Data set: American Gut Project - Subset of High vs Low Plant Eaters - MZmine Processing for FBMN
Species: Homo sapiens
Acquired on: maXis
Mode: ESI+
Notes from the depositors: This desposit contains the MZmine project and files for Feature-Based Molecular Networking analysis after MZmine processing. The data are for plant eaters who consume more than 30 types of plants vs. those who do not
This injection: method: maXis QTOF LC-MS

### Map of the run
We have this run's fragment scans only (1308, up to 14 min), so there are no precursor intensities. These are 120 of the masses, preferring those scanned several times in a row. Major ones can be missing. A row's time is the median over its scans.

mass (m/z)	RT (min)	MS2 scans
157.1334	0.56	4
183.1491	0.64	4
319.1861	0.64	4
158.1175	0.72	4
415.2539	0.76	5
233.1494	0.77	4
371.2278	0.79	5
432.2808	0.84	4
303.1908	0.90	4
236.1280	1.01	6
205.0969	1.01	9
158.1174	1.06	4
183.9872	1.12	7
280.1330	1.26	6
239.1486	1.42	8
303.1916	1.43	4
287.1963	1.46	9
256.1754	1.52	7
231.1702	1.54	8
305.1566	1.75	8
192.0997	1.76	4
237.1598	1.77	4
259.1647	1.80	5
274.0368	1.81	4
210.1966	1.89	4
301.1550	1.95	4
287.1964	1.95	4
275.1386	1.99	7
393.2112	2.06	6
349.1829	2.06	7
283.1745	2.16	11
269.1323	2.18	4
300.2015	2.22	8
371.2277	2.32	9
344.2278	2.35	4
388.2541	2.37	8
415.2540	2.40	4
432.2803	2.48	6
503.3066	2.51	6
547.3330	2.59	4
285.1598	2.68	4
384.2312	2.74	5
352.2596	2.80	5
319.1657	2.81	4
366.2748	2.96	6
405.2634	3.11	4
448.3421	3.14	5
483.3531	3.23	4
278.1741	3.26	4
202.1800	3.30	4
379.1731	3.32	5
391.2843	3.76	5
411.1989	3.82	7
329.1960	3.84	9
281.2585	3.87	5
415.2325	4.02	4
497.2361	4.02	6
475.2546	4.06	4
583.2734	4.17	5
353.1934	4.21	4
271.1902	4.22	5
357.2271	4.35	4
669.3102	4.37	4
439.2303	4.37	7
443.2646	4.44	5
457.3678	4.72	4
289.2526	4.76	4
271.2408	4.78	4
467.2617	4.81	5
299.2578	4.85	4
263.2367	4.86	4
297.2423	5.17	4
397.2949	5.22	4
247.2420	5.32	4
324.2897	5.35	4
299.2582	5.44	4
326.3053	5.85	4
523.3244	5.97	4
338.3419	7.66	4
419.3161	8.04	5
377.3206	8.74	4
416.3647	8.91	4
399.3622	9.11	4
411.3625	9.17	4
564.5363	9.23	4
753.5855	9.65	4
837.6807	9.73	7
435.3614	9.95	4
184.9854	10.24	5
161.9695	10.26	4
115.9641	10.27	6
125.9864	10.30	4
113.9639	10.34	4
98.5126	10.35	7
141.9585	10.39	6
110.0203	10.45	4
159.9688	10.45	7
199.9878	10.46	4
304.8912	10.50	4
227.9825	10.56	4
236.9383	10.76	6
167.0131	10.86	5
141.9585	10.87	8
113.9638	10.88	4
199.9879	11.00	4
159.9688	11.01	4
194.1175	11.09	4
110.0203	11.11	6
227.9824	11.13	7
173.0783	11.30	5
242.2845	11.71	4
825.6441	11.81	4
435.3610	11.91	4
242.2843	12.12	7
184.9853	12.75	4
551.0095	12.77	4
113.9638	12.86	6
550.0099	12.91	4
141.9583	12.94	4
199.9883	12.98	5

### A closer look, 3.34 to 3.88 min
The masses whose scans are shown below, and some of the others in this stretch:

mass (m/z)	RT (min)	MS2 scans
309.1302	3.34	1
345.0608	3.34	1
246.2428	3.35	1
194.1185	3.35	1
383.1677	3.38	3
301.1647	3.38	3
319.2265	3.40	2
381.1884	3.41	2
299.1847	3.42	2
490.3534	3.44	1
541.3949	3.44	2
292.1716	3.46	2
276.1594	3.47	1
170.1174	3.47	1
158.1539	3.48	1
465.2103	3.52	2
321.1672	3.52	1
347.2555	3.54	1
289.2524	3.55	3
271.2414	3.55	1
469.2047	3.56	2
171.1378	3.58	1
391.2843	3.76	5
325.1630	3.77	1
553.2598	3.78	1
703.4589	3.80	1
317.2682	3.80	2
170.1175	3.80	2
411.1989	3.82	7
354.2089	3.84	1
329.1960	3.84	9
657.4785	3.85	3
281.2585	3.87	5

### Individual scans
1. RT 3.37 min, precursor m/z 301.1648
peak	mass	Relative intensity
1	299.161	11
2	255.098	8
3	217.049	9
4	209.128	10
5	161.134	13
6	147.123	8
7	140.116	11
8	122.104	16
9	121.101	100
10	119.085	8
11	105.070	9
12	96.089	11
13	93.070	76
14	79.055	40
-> Ion C15H25O6+, likely [M+H]+ of C15H24O6; structure open. Confidence 0.71.
Peak formulas, by exact mass: 121.101 = C9H13+; 119.085 = C9H11+; 105.070 = C8H9+; 93.070 = C7H9+; 79.055 = C6H7+

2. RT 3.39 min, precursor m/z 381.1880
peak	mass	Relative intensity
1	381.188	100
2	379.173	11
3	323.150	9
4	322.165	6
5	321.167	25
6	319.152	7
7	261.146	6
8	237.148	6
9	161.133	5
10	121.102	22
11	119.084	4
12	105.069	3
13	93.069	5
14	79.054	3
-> Ion C18H30NaO7+, likely [M+Na]+ of C18H30O7; structure open. Confidence 0.95.
Structure candidates for C18H30O7 [M+Na]+, most likely first: 2-[6-(2,4-diacetyloxybutyl)-3-methyloxan-2-yl]ethyl acetate, CC(=O)OCCC(CC1CCC(C)C(CCOC(C)=O)O1)OC(C)=O (15%); something else (85%)
Peak formulas, by exact mass: 381.188 = C18H30NaO7+ (precursor); 321.167 = C16H26NaO5+ loss of C2H4O2; 319.152 = C16H24NaO5+ loss of C2H6O2; 261.146 = C14H22NaO3+; 237.148 = C14H21O3+; 161.133 = C12H17+; 121.102 = C9H13+; 93.069 = C7H9+; 79.054 = C6H7+

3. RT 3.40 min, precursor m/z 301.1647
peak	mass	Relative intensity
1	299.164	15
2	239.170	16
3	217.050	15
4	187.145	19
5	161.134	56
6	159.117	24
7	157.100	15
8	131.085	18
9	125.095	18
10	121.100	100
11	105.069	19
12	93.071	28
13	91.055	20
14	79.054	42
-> Ion formula C15H25O6+; adduct and structure open. A better scan would help confirm this. Some main peaks are unassigned, so the spectrum may be mixed.

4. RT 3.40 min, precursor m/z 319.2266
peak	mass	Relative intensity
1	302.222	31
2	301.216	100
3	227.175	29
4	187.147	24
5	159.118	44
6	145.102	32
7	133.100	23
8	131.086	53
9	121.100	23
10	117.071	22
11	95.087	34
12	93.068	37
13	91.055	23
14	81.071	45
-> Ion formula C20H31O3+; adduct and structure open.

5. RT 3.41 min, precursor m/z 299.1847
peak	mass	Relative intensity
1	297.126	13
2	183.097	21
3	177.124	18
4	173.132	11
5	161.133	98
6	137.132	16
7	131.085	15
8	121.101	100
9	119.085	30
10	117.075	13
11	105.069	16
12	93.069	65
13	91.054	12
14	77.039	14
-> Tentative composition C16H27O5+. Confidence 0.86.
Peak formulas, by exact mass: 173.132 = C13H17+; 161.133 = C12H17+; 137.132 = C10H17+; 131.085 = C10H11+; 121.101 = C9H13+; 119.085 = C9H11+; 93.069 = C7H9+; 91.054 = C7H7+; 77.039 = C6H5+

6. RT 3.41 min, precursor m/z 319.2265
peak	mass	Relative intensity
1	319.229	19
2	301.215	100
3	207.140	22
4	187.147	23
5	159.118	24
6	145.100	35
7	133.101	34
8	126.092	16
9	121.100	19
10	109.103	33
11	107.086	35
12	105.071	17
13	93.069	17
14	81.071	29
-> Ion formula C20H31O3+; adduct and structure open.

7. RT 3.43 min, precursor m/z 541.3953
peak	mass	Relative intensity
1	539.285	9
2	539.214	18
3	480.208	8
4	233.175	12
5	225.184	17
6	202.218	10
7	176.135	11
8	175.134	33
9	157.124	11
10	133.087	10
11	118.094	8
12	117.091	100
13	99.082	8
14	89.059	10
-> Likely PPG (9), CC(O)COC(C)COC(C)COC(C)COC(C)COC(C)COC(C)COC(C)COC(C)CO (C27H56O10, [M+H]+). Confidence 0.83. Likely class: Organooxygen compounds.
Structure candidates for C27H56O10 [M+H]+, most likely first: PPG (9), CC(O)COC(C)COC(C)COC(C)COC(C)COC(C)COC(C)COC(C)COC(C)CO (83%); something else (17%)
Peak formulas, by exact mass: 233.175 = C12H25O4+; 133.087 = C6H13O3+; 117.091 = C6H13O2+; 89.059 = C4H9O2+

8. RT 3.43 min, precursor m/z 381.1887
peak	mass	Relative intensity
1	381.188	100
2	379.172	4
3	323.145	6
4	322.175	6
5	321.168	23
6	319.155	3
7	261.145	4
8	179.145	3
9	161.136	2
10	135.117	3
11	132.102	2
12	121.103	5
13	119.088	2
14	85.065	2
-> Ion C18H30NaO7+, likely [M+Na]+ of C18H30O7; structure open. A better scan would help confirm this. Confidence 0.92.
Structure candidates for C18H30O7 [M+Na]+, most likely first: 2-[6-(2,4-diacetyloxybutyl)-3-methyloxan-2-yl]ethyl acetate, CC(=O)OCCC(CC1CCC(C)C(CCOC(C)=O)O1)OC(C)=O (14%); something else (86%)
Peak formulas, by exact mass: 381.188 = C18H30NaO7+ (precursor); 321.168 = C16H26NaO5+ loss of C2H4O2; 261.145 = C14H22NaO3+; 135.117 = C10H15+; 85.065 = C5H9O+

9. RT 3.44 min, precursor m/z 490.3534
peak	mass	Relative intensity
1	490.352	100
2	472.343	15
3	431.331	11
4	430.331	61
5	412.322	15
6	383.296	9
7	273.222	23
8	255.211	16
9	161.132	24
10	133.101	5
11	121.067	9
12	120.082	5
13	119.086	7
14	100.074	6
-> Ion formula C29H48NO5+; adduct and structure open. Confidence 1.00.
Peak formulas, by exact mass: 490.352 = C29H48NO5+ (precursor); 472.343 = C29H46NO4+ loss of H2O; 430.331 = C27H44NO3+ loss of C2H4O2; 412.322 = C27H42NO2+ loss of C2H6O3; 383.296 = C26H39O2+; 273.222 = C19H29O+; 255.211 = C19H27+; 161.132 = C12H17+; 133.101 = C10H13+; 120.082 = C8H10N+; 119.086 = C9H11+

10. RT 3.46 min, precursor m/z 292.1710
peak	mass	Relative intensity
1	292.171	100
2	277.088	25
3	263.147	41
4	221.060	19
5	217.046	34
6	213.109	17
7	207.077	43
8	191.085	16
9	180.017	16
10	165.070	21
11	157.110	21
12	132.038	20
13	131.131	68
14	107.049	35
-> By mass alone: 107.049 C7H7O+.

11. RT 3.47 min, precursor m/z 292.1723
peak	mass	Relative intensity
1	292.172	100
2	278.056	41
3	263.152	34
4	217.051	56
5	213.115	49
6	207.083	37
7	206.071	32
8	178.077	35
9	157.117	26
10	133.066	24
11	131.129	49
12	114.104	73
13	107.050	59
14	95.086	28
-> By mass alone: 131.129 C5H15N4+, 107.050 C7H7O+, 95.086 C7H11+.

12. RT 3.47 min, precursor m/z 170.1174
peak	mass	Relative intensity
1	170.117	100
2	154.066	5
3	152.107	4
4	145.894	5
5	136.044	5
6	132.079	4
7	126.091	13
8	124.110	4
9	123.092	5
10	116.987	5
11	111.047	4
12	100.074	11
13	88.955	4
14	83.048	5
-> Ion C9H16NO2+, likely [M+H]+ of C9H15NO2; structure open.

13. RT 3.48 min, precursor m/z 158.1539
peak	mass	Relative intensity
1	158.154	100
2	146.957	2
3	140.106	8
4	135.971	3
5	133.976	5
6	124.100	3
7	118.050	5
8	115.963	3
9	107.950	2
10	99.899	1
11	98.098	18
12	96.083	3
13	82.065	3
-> Ion C9H20NO+, likely [M+H]+ of C9H19NO; structure open.

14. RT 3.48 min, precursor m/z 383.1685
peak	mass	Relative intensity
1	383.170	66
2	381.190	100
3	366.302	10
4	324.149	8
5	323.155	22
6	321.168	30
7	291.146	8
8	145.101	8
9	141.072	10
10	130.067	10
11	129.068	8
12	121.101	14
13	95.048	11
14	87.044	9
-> Ion formula C17H28NaO8+; adduct and structure open. A better scan would help confirm this.

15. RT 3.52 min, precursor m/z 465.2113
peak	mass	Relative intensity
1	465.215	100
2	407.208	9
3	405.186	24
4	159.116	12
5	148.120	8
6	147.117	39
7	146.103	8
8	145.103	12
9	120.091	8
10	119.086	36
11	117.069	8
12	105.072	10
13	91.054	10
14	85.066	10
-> By mass alone: 147.117 C11H15+, 119.086 C9H11+, 91.054 C7H7+. Often a marker: 91.054 (benzyl or tropylium); isomers are possible.

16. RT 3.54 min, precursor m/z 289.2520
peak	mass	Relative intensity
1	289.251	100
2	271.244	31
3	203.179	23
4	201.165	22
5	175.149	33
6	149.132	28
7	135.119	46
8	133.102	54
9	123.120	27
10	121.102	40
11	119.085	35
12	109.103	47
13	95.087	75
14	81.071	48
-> By mass alone: 133.102 C10H13+, 121.102 C9H13+.

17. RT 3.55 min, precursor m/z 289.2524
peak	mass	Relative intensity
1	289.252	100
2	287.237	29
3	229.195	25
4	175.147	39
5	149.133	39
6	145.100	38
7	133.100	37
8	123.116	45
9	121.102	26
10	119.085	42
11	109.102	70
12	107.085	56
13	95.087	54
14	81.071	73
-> By mass alone: 149.133 C11H17+, 123.116 C9H15+, 119.085 C9H11+, 109.102 C8H13+.

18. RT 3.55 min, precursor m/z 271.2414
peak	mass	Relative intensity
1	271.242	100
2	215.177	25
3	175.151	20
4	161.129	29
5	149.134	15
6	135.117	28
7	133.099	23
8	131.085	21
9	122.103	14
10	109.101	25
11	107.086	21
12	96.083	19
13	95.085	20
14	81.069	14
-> Tentative composition C20H31+.

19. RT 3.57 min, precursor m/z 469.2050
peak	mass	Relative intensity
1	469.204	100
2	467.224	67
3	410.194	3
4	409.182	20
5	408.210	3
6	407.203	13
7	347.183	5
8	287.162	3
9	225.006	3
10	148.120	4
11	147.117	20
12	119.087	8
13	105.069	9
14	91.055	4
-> By mass alone: 147.117 C11H15+, 105.069 C8H9+, 91.055 C7H7+.

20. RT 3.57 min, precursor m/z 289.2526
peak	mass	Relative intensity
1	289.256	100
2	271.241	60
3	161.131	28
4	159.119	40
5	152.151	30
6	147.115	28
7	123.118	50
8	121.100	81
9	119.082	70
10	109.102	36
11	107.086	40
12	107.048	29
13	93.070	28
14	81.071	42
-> Mass differences fit H2O to 271.241. By mass alone: 123.118 C9H15+, 109.102 C8H13+, 107.086 C8H11+, 93.070 C7H9+, 81.071 C6H9+.

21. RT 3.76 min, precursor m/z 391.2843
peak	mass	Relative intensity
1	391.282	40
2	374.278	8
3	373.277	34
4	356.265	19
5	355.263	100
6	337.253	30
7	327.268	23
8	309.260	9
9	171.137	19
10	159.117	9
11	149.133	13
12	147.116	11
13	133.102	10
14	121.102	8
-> Ion C24H39O4+, likely [M+H]+ of C24H38O4; structure open. Confidence 0.71. Likely class: Steroids and steroid derivatives. A better scan would help confirm this.
Peak formulas, by exact mass: 391.282 = C24H39O4+ (precursor); 355.263 = C24H35O2+ loss of 2 H2O; 337.253 = C24H33O+ loss of 3 H2O; 327.268 = C23H35O+ loss of CH2O2 + H2O; 171.137 = C10H19O2+; 159.117 = C12H15+; 149.133 = C11H17+; 147.116 = C11H15+; 133.102 = C10H13+

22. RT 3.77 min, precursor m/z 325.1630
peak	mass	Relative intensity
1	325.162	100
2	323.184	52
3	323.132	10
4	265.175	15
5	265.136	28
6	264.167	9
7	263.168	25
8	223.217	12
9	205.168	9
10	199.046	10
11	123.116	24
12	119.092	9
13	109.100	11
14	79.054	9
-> Tentative composition C15H26NaO6+. A better scan would help confirm this.

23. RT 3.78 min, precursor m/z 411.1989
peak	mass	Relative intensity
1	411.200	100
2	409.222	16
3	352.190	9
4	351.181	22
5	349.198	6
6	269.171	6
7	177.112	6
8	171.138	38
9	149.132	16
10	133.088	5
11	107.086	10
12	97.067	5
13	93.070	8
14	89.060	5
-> Tentative composition C19H32NaO8+. Confidence 0.83.
Peak formulas, by exact mass: 411.200 = C19H32NaO8+ (precursor); 352.190 = C19H28O6+•; 351.181 = C19H27O6+; 349.198 = C18H30NaO5+ loss of CH2O3; 177.112 = C8H17O4+; 171.138 = C10H19O2+; 149.132 = C11H17+; 107.086 = C8H11+; 93.070 = C7H9+; 89.060 = C4H9O2+

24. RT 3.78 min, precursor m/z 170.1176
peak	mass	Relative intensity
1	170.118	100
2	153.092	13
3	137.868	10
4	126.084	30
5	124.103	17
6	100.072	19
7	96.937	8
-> Tentative composition C9H16NO2+.

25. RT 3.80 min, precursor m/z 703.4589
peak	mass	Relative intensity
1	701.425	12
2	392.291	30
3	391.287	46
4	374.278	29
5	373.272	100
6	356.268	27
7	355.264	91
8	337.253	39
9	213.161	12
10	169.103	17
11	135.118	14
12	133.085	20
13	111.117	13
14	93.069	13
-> By mass alone: 111.117 C8H15+.

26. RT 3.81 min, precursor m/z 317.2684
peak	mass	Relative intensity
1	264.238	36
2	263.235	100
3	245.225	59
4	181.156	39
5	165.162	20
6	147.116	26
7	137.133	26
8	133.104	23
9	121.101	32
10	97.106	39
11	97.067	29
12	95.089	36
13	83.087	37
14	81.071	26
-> Tentative composition C18H37O4+.

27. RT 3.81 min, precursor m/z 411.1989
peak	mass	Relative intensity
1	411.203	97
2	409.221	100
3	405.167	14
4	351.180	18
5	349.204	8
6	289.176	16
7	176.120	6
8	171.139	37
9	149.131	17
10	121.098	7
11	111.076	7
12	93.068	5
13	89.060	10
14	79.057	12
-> By mass alone: 171.139 C10H19O2+, 89.060 C4H9O2+.

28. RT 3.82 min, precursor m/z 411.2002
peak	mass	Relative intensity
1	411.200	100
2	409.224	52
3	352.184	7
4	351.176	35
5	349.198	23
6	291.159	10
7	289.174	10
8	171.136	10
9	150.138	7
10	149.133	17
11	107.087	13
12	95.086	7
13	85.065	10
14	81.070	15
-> Ion formula C19H32NaO8+; adduct and structure open. A better scan would help confirm this.

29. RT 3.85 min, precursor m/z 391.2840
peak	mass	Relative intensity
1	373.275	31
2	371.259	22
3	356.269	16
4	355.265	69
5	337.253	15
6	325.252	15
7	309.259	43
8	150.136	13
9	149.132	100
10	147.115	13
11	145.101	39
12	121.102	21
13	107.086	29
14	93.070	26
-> Ion formula C24H39O4+; adduct and structure open. Confidence 1.00. Likely class: Steroids and steroid derivatives.
Peak formulas, by exact mass: 373.275 = C24H37O3+ loss of H2O; 355.265 = C24H35O2+ loss of 2 H2O; 337.253 = C24H33O+ loss of 3 H2O; 325.252 = C23H33O+; 309.259 = C23H33+; 149.132 = C11H17+; 145.101 = C11H13+; 107.086 = C8H11+; 93.070 = C7H9+

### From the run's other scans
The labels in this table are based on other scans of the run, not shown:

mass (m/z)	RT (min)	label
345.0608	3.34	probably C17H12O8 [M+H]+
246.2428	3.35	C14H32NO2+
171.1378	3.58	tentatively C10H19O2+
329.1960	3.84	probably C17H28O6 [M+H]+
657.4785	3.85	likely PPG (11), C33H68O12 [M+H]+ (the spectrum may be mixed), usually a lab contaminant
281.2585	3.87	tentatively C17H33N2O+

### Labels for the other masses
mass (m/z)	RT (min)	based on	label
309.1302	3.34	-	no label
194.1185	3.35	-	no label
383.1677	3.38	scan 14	probably C17H28NaO8+
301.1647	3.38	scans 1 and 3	probably C15H24O6 [M+H]+
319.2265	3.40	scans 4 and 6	probably C20H31O3+
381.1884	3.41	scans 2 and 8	probably C18H30O7 [M+Na]+
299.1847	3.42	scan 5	tentatively C16H27O5+
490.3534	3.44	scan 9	C29H48NO5+
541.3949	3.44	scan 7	likely PPG (9), C27H56O10 [M+H]+, usually a lab contaminant
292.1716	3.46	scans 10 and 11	no label
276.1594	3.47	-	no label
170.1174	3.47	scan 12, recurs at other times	probably C9H15NO2 [M+H]+ (perhaps background, or a peak's tail)
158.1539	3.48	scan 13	probably C9H19NO [M+H]+
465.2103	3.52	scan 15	no label
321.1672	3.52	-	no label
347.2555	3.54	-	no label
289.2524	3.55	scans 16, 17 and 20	no label
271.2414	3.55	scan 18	tentatively C20H31+
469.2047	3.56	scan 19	no label
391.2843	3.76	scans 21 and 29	probably C24H38O4 [M+H]+
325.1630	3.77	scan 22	tentatively C15H26NaO6+
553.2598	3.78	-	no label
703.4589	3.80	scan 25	no label
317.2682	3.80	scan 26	tentatively C18H37O4+
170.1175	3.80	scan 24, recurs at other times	tentatively C9H16NO2+ (perhaps background, or a peak's tail)
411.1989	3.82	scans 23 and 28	tentatively C19H32NaO8+
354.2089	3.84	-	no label